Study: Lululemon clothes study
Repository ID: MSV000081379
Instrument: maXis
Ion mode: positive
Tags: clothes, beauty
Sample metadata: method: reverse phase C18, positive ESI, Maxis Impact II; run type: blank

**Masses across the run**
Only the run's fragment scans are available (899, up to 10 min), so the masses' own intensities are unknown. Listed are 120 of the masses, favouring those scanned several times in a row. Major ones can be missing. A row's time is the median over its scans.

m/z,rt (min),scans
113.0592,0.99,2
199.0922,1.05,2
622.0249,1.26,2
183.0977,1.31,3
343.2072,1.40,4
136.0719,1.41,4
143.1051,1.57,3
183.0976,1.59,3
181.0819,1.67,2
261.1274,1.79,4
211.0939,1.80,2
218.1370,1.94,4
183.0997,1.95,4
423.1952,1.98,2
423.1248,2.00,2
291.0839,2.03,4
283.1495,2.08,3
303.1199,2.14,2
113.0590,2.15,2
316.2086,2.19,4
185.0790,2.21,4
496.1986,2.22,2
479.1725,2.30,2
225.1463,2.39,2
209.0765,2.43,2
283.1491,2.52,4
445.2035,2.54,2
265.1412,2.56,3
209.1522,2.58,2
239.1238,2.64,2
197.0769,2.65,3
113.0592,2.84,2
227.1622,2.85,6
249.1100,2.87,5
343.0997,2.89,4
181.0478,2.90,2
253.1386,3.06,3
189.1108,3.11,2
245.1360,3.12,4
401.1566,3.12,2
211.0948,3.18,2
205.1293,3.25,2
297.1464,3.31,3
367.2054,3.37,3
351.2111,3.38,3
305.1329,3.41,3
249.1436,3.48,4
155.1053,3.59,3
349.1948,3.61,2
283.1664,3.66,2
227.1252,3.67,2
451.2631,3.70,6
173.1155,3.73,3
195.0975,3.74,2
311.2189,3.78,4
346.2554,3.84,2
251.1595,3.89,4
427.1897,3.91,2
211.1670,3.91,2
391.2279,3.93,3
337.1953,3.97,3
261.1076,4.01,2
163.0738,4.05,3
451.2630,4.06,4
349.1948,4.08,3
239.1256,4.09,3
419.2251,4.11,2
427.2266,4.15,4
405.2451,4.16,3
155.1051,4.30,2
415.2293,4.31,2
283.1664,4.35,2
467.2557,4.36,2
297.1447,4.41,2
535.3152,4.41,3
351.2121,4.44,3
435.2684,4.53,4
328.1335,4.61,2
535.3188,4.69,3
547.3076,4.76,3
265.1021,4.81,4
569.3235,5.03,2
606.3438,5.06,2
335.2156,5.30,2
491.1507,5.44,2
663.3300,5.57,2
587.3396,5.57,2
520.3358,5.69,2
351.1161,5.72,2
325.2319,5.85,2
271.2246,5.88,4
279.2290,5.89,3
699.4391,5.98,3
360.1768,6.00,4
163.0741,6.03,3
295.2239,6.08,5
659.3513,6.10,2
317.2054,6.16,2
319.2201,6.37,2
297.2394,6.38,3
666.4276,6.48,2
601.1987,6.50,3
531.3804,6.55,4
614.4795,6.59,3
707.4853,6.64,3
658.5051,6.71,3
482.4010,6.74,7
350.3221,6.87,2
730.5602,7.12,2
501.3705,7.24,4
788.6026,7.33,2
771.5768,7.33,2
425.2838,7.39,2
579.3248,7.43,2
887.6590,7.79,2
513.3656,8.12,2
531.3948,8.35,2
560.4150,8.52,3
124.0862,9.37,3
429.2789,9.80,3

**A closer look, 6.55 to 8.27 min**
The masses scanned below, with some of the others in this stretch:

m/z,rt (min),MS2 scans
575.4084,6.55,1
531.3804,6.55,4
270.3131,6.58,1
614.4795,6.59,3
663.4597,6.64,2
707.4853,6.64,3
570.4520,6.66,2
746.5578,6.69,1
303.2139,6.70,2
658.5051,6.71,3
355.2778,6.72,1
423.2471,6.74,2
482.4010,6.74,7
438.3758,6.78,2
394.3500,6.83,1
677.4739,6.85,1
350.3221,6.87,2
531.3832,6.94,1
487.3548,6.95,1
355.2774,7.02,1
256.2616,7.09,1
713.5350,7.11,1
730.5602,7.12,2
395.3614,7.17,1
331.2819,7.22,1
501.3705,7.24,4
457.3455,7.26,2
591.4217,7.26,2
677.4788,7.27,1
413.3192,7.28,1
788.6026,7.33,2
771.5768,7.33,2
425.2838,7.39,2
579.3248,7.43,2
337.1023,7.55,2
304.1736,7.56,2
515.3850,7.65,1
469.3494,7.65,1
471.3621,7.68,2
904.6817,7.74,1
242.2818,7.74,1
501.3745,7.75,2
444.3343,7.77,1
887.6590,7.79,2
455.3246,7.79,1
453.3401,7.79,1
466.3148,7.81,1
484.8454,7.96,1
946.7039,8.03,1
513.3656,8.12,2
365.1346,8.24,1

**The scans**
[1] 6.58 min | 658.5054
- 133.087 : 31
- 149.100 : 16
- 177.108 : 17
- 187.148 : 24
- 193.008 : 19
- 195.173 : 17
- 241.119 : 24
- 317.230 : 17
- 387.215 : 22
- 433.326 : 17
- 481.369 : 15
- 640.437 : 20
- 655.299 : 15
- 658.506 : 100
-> Best ion formula, uncertain: C33H72NO11+. A better scan would help confirm this.

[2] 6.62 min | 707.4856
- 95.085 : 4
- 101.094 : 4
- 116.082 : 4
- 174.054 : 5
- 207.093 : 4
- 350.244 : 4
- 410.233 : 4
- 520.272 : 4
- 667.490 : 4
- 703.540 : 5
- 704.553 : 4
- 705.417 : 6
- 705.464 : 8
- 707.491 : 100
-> Best ion formula, uncertain: C35H72NaO12+. Another ion of the same compound would help confirm this.

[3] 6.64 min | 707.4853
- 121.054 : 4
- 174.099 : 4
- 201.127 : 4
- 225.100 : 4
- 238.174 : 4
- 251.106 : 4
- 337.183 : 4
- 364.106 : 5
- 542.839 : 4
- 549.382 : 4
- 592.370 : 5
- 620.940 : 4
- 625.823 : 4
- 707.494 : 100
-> Best ion formula, uncertain: C35H72NaO12+. Another ion of the same compound would help confirm this.

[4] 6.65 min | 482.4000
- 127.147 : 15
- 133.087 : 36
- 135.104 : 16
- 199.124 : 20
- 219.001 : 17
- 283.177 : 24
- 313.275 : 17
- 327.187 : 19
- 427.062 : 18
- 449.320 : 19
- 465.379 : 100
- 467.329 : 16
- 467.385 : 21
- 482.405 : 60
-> By mass alone: 127.147 C9H19+. No formula scored well. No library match.

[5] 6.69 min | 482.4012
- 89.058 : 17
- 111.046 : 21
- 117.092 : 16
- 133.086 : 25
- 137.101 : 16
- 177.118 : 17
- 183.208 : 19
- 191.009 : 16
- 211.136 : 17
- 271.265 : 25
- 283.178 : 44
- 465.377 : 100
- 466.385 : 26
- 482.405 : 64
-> Best ion formula, uncertain: C25H56NO7+. A better scan would help confirm this. Much of the strong signal is not assigned to this ion.

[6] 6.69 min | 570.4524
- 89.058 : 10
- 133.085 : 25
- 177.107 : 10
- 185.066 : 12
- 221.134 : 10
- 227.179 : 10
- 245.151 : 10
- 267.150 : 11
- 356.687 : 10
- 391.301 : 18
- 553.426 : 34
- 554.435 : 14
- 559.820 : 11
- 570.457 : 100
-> Losses from the precursor: NH3 to 553.426. By mass alone: 89.058 C4H9O2+. No formula scored well. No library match.

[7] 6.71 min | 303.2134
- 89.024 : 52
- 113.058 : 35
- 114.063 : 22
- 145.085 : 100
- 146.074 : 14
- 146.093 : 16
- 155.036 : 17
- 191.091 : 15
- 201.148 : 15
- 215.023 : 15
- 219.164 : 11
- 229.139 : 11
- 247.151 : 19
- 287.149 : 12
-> Tentatively dibutyl 2-butoxybutanedioate, CCCCOC(=O)CC(OCCCC)C(=O)OCCCC (C16H30O5, [M+H]+). Estimated probability 0.67.
Structure candidates for C16H30O5 [M+H]+, most likely first: dibutyl 2-butoxybutanedioate, CCCCOC(=O)CC(OCCCC)C(=O)OCCCC 67%; bis(2-methylpropyl) 2-(2-methylpropoxy)butanedioate, CC(C)COC(=O)CC(OCC(C)C)C(=O)OCC(C)C 3%; something else 30%
Peak assignments: 89.024 C3H5O3+; 113.058 C6H9O2+; 145.085 C7H13O3+; 191.091 C8H15O5+; 201.148 C11H21O3+

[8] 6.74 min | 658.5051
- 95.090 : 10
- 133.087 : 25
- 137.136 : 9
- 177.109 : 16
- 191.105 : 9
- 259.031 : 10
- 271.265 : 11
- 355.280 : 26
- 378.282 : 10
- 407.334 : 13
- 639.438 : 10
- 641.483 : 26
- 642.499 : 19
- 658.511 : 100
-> Best ion formula, uncertain: C33H72NO11+. A better scan would help confirm this.

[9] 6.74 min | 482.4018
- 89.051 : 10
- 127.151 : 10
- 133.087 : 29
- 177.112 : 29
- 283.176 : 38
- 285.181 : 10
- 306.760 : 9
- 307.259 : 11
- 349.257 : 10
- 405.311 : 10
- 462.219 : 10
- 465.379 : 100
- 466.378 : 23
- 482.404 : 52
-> Best ion formula, uncertain: C25H56NO7+. A better scan would help confirm this. Estimated probability 0.89.
Peak assignments: 283.176 C12H27O7+; 465.379 C25H53O7+ (NH3 lost); 466.378 C24H52NO7+ (CH4 lost); 482.404 precursor

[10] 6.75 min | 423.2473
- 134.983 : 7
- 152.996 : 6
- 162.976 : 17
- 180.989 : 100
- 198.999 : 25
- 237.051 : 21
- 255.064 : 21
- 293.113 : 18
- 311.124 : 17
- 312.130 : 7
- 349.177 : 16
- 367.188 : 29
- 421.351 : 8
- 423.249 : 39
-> Likely dibutyl 2-dibutoxyphosphorylbutanedioate, CCCCOC(=O)CC(C(=O)OCCCC)P(=O)(OCCCC)OCCCC (C20H39O7P, [M+H]+). Estimated probability 0.74.
Structure candidates for C20H39O7P [M+H]+, most likely first: dibutyl 2-dibutoxyphosphorylbutanedioate, CCCCOC(=O)CC(C(=O)OCCCC)P(=O)(OCCCC)OCCCC 74%; something else 26%
Peak assignments: 134.983 C3H4O4P+; 152.996 C3H6O5P+; 180.989 C4H6O6P+; 198.999 C4H8O7P+; 237.051 C8H14O6P+; 255.064 C8H16O7P+; 293.113 C12H22O6P+; 311.124 C12H24O7P+; 349.177 C16H30O6P+ (C4H10O lost); 367.188 C16H32O7P+ (C4H8 lost); 423.249 precursor

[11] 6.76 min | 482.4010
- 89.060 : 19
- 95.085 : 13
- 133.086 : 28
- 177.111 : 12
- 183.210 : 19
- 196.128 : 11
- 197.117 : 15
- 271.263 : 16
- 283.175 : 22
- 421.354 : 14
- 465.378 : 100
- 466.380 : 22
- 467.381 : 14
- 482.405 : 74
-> C25H56NO7+; most likely C25H52O7 as [M+NH4]+. No structure assigned. A better scan would help confirm this. Estimated probability 0.82.
Structure candidates for C25H52O7 [M+NH4]+, most likely first: CCCCCCCCCCCCCOCCOCCOCCOCCOCCOCCO 27%; CC(C)CCCCCCCCCCOCCOCCOCCOCCOCCOCCO 12%; something else 61%
Peak assignments: 95.085 C7H11+; 183.210 C13H27+; 197.117 C11H17O3+; 283.175 C12H27O7+; 421.354 C23H49O6+ (C2H7NO lost); 465.378 C25H53O7+ (NH3 lost); 482.405 precursor

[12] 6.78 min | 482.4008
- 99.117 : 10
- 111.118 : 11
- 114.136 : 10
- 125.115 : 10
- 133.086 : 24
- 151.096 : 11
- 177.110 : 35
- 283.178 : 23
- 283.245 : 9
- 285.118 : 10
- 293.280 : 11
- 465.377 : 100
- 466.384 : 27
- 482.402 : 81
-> C25H56NO7+; most likely C25H52O7 as [M+NH4]+. No structure assigned. A better scan would help confirm this. Estimated probability 0.80.
Structure candidates for C25H52O7 [M+NH4]+, most likely first: CCCCCCCCCCCCCOCCOCCOCCOCCOCCOCCO 27%; CC(C)CCCCCCCCCCOCCOCCOCCOCCOCCOCCO 12%; something else 61%
Peak assignments: 99.117 C7H15+; 111.118 C8H15+; 151.096 C6H15O4+; 283.178 C12H27O7+; 465.377 C25H53O7+ (NH3 lost); 482.402 precursor

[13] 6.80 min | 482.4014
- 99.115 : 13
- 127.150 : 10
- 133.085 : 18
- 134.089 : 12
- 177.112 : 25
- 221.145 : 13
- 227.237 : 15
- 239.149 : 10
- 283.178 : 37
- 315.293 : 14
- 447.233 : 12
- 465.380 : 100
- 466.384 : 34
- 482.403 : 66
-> C25H56NO7+; most likely C25H52O7 as [M+NH4]+. No structure assigned. Estimated probability 0.80. Likely class: Organooxygen compounds. A better scan would help confirm this.
Structure candidates for C25H52O7 [M+NH4]+, most likely first: CCCCCCCCCCCCCOCCOCCOCCOCCOCCOCCO 27%; CC(C)CCCCCCCCCCOCCOCCOCCOCCOCCOCCO 12%; something else 61%
Peak assignments: 127.150 C9H19+; 227.237 C15H31O+; 239.149 C10H23O6+; 283.178 C12H27O7+; 465.380 C25H53O7+ (NH3 lost); 482.403 precursor

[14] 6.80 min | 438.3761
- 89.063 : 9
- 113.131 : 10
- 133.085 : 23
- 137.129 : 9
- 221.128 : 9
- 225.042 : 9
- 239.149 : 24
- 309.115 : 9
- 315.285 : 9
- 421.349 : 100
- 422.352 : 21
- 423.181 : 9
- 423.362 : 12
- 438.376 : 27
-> C23H52NO6+; most likely C23H48O6 as [M+NH4]+. No structure assigned. A better scan would help confirm this. Estimated probability 0.90.
Structure candidates for C23H48O6 [M+NH4]+, most likely first: 2-[2-[2-[2-(2-tridecoxyethoxy)ethoxy]ethoxy]ethoxy]ethanol, CCCCCCCCCCCCCOCCOCCOCCOCCOCCO 34%; CCCCCCCCCCC(C)COCCOCCOCCOCCOCCO (in silico) 3%; something else 63%
Peak assignments: 239.149 C10H23O6+; 421.349 C23H49O6+ (NH3 lost); 438.376 precursor

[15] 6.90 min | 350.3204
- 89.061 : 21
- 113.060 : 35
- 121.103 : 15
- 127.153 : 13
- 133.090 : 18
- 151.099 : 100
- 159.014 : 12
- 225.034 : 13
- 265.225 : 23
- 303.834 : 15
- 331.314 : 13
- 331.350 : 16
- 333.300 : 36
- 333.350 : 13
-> By mass alone: 121.103 C9H13+, 89.061 C4H9O2+. No formula scored well. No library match.

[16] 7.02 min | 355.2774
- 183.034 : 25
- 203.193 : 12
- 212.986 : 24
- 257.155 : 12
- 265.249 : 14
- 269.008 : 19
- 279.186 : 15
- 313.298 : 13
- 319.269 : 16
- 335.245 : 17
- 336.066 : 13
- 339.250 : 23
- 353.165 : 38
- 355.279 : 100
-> Best ion formula, uncertain: C19H40NaO4+. Another ion of the same compound would help confirm this. Much of the strong signal is not assigned to this ion.

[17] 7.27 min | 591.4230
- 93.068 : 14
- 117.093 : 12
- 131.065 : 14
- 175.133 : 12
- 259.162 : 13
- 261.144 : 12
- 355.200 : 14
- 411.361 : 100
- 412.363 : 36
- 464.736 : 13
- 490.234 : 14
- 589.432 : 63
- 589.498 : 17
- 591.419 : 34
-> Best ion formula, uncertain: C35H59O7+. A better scan would help confirm this.

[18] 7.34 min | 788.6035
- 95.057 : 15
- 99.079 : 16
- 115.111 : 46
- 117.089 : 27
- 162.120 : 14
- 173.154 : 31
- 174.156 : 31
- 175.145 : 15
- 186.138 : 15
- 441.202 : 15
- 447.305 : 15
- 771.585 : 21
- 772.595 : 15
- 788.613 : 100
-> Best ion formula, uncertain: C40H86NO13+. Another ion of the same compound would help confirm this.

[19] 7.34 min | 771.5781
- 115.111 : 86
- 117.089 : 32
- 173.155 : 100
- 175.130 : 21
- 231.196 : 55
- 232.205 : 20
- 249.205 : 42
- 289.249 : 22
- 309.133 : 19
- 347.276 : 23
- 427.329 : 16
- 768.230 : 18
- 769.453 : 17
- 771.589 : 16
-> C40H83O13+; most likely C40H82O13 as [M+H]+. No structure assigned. Estimated probability 0.86. Likely class: Organooxygen compounds. A better scan would help confirm this.
Structure candidates for C40H82O13 [M+H]+, most likely first: CCCCOC(C)COC(C)COC(C)COC(C)COC(C)COC(C)COC(C)COC(C)COC(C)COC(C)COC(C)COC(C)CO 11%; CCCCOCC(C)OCC(C)OCC(C)OCC(C)OCC(C)OCC(C)OCC(C)OCC(C)OCC(C)OCC(C)OCC(C)OCC(C)O 10%; something else 79%
Peak assignments: 115.111 C7H15O+; 173.155 C10H21O2+; 231.196 C13H27O3+; 249.205 C13H29O4+; 289.249 C20H33O+; 309.133 C16H21O6+; 771.589 precursor

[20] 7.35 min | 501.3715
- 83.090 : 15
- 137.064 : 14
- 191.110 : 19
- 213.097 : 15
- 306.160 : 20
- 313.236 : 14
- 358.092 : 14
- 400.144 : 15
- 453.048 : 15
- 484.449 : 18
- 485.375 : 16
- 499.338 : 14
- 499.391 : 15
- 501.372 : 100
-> Best ion formula, uncertain: C26H54NaO7+. Another ion of the same compound would help confirm this. Much of the strong signal is not assigned to this ion.

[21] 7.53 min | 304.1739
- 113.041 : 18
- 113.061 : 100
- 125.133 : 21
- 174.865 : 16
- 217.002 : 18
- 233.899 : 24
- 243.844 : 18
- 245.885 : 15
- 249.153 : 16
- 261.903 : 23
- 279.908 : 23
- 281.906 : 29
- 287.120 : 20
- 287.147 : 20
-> Losses from the precursor: NH3 to 287.147. By mass alone: 125.133 C9H17+. Tentative formulas, best first: C14H26NO6+, score 0.27. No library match.

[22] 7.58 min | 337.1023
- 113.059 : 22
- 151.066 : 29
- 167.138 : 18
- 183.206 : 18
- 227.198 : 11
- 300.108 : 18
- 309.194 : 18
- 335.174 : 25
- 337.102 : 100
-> Best ion formula, uncertain: C18H18NaO5+. Another ion of the same compound would help confirm this.

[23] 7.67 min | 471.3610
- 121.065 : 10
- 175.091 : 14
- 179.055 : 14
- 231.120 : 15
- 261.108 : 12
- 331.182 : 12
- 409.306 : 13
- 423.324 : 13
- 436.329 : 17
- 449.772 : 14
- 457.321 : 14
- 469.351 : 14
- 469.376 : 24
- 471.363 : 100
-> Best ion formula, uncertain: C25H52NaO6+. Another ion of the same compound would help confirm this.

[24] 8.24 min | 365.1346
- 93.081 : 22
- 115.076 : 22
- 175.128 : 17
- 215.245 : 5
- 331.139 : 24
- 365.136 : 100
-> Tentative formulas, best first: C15H26O8P+, score 0.18. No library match.

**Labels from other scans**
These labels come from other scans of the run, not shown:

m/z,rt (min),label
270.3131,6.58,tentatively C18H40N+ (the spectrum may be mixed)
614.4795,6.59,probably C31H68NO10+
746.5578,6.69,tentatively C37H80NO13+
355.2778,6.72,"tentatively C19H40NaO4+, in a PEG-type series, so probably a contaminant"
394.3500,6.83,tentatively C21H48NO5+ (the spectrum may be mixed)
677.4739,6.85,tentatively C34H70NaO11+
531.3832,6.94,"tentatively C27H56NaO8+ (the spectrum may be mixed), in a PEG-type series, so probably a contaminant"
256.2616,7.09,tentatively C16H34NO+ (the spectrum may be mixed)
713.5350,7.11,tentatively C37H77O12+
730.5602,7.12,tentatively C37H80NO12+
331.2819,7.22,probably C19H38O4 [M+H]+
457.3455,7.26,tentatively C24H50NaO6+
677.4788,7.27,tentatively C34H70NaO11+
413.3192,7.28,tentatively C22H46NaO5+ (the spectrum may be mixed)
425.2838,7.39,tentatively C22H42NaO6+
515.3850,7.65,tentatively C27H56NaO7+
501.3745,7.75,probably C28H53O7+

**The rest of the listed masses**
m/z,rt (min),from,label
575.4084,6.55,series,"probably a PEG-type polymer or detergent, one of a series 44.026 Da apart in neutral mass"
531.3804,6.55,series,"probably a PEG-type polymer or detergent, one of a series 44.026 Da apart in neutral mass"
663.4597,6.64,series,"probably a PEG-type polymer or detergent, one of a series 44.026 Da apart in neutral mass"
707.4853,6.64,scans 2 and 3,"tentatively C35H72NaO12+, in a PEG-type series, so probably a contaminant"
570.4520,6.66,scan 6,no label
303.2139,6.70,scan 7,"tentatively dibutyl 2-butoxybutanedioate, C16H30O5 [M+H]+, usually a lab contaminant"
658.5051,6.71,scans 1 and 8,tentatively C33H72NO11+
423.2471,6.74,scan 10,"likely dibutyl 2-dibutoxyphosphorylbutanedioate, C20H39O7P [M+H]+, usually a lab contaminant"
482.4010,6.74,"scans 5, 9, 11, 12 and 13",probably C25H52O7 [M+NH4]+
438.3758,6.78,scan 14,probably C23H48O6 [M+NH4]+
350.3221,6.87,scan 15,no label
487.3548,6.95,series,"probably a PEG-type polymer or detergent, one of a series 44.026 Da apart in neutral mass"
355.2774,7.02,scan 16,tentatively C19H40NaO4+ (the spectrum may be mixed)
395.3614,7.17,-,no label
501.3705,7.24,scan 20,tentatively C26H54NaO7+ (the spectrum may be mixed)
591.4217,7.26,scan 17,tentatively C35H59O7+
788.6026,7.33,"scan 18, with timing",probably [M+NH4]+ of the molecule that gives 771.5768 (C40H82O13)
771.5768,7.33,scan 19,probably C40H82O13 [M+H]+
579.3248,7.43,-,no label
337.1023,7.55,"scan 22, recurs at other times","tentatively C18H18NaO5+ (perhaps background, or a peak's tail)"
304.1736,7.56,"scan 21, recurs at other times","no label (perhaps background, or a peak's tail)"
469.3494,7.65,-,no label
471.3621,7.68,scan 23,tentatively C25H52NaO6+
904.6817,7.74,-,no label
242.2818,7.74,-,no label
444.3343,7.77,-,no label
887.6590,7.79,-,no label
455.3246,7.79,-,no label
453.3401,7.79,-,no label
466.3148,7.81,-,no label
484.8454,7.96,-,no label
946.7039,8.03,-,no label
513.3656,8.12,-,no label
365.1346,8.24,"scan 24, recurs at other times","no label (perhaps background, or a peak's tail)"

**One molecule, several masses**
- At 7.33 min, 2 masses probably come from one molecule, C40H82O13: 771.5768 [M+H]+ and 788.6026 [M+NH4]+.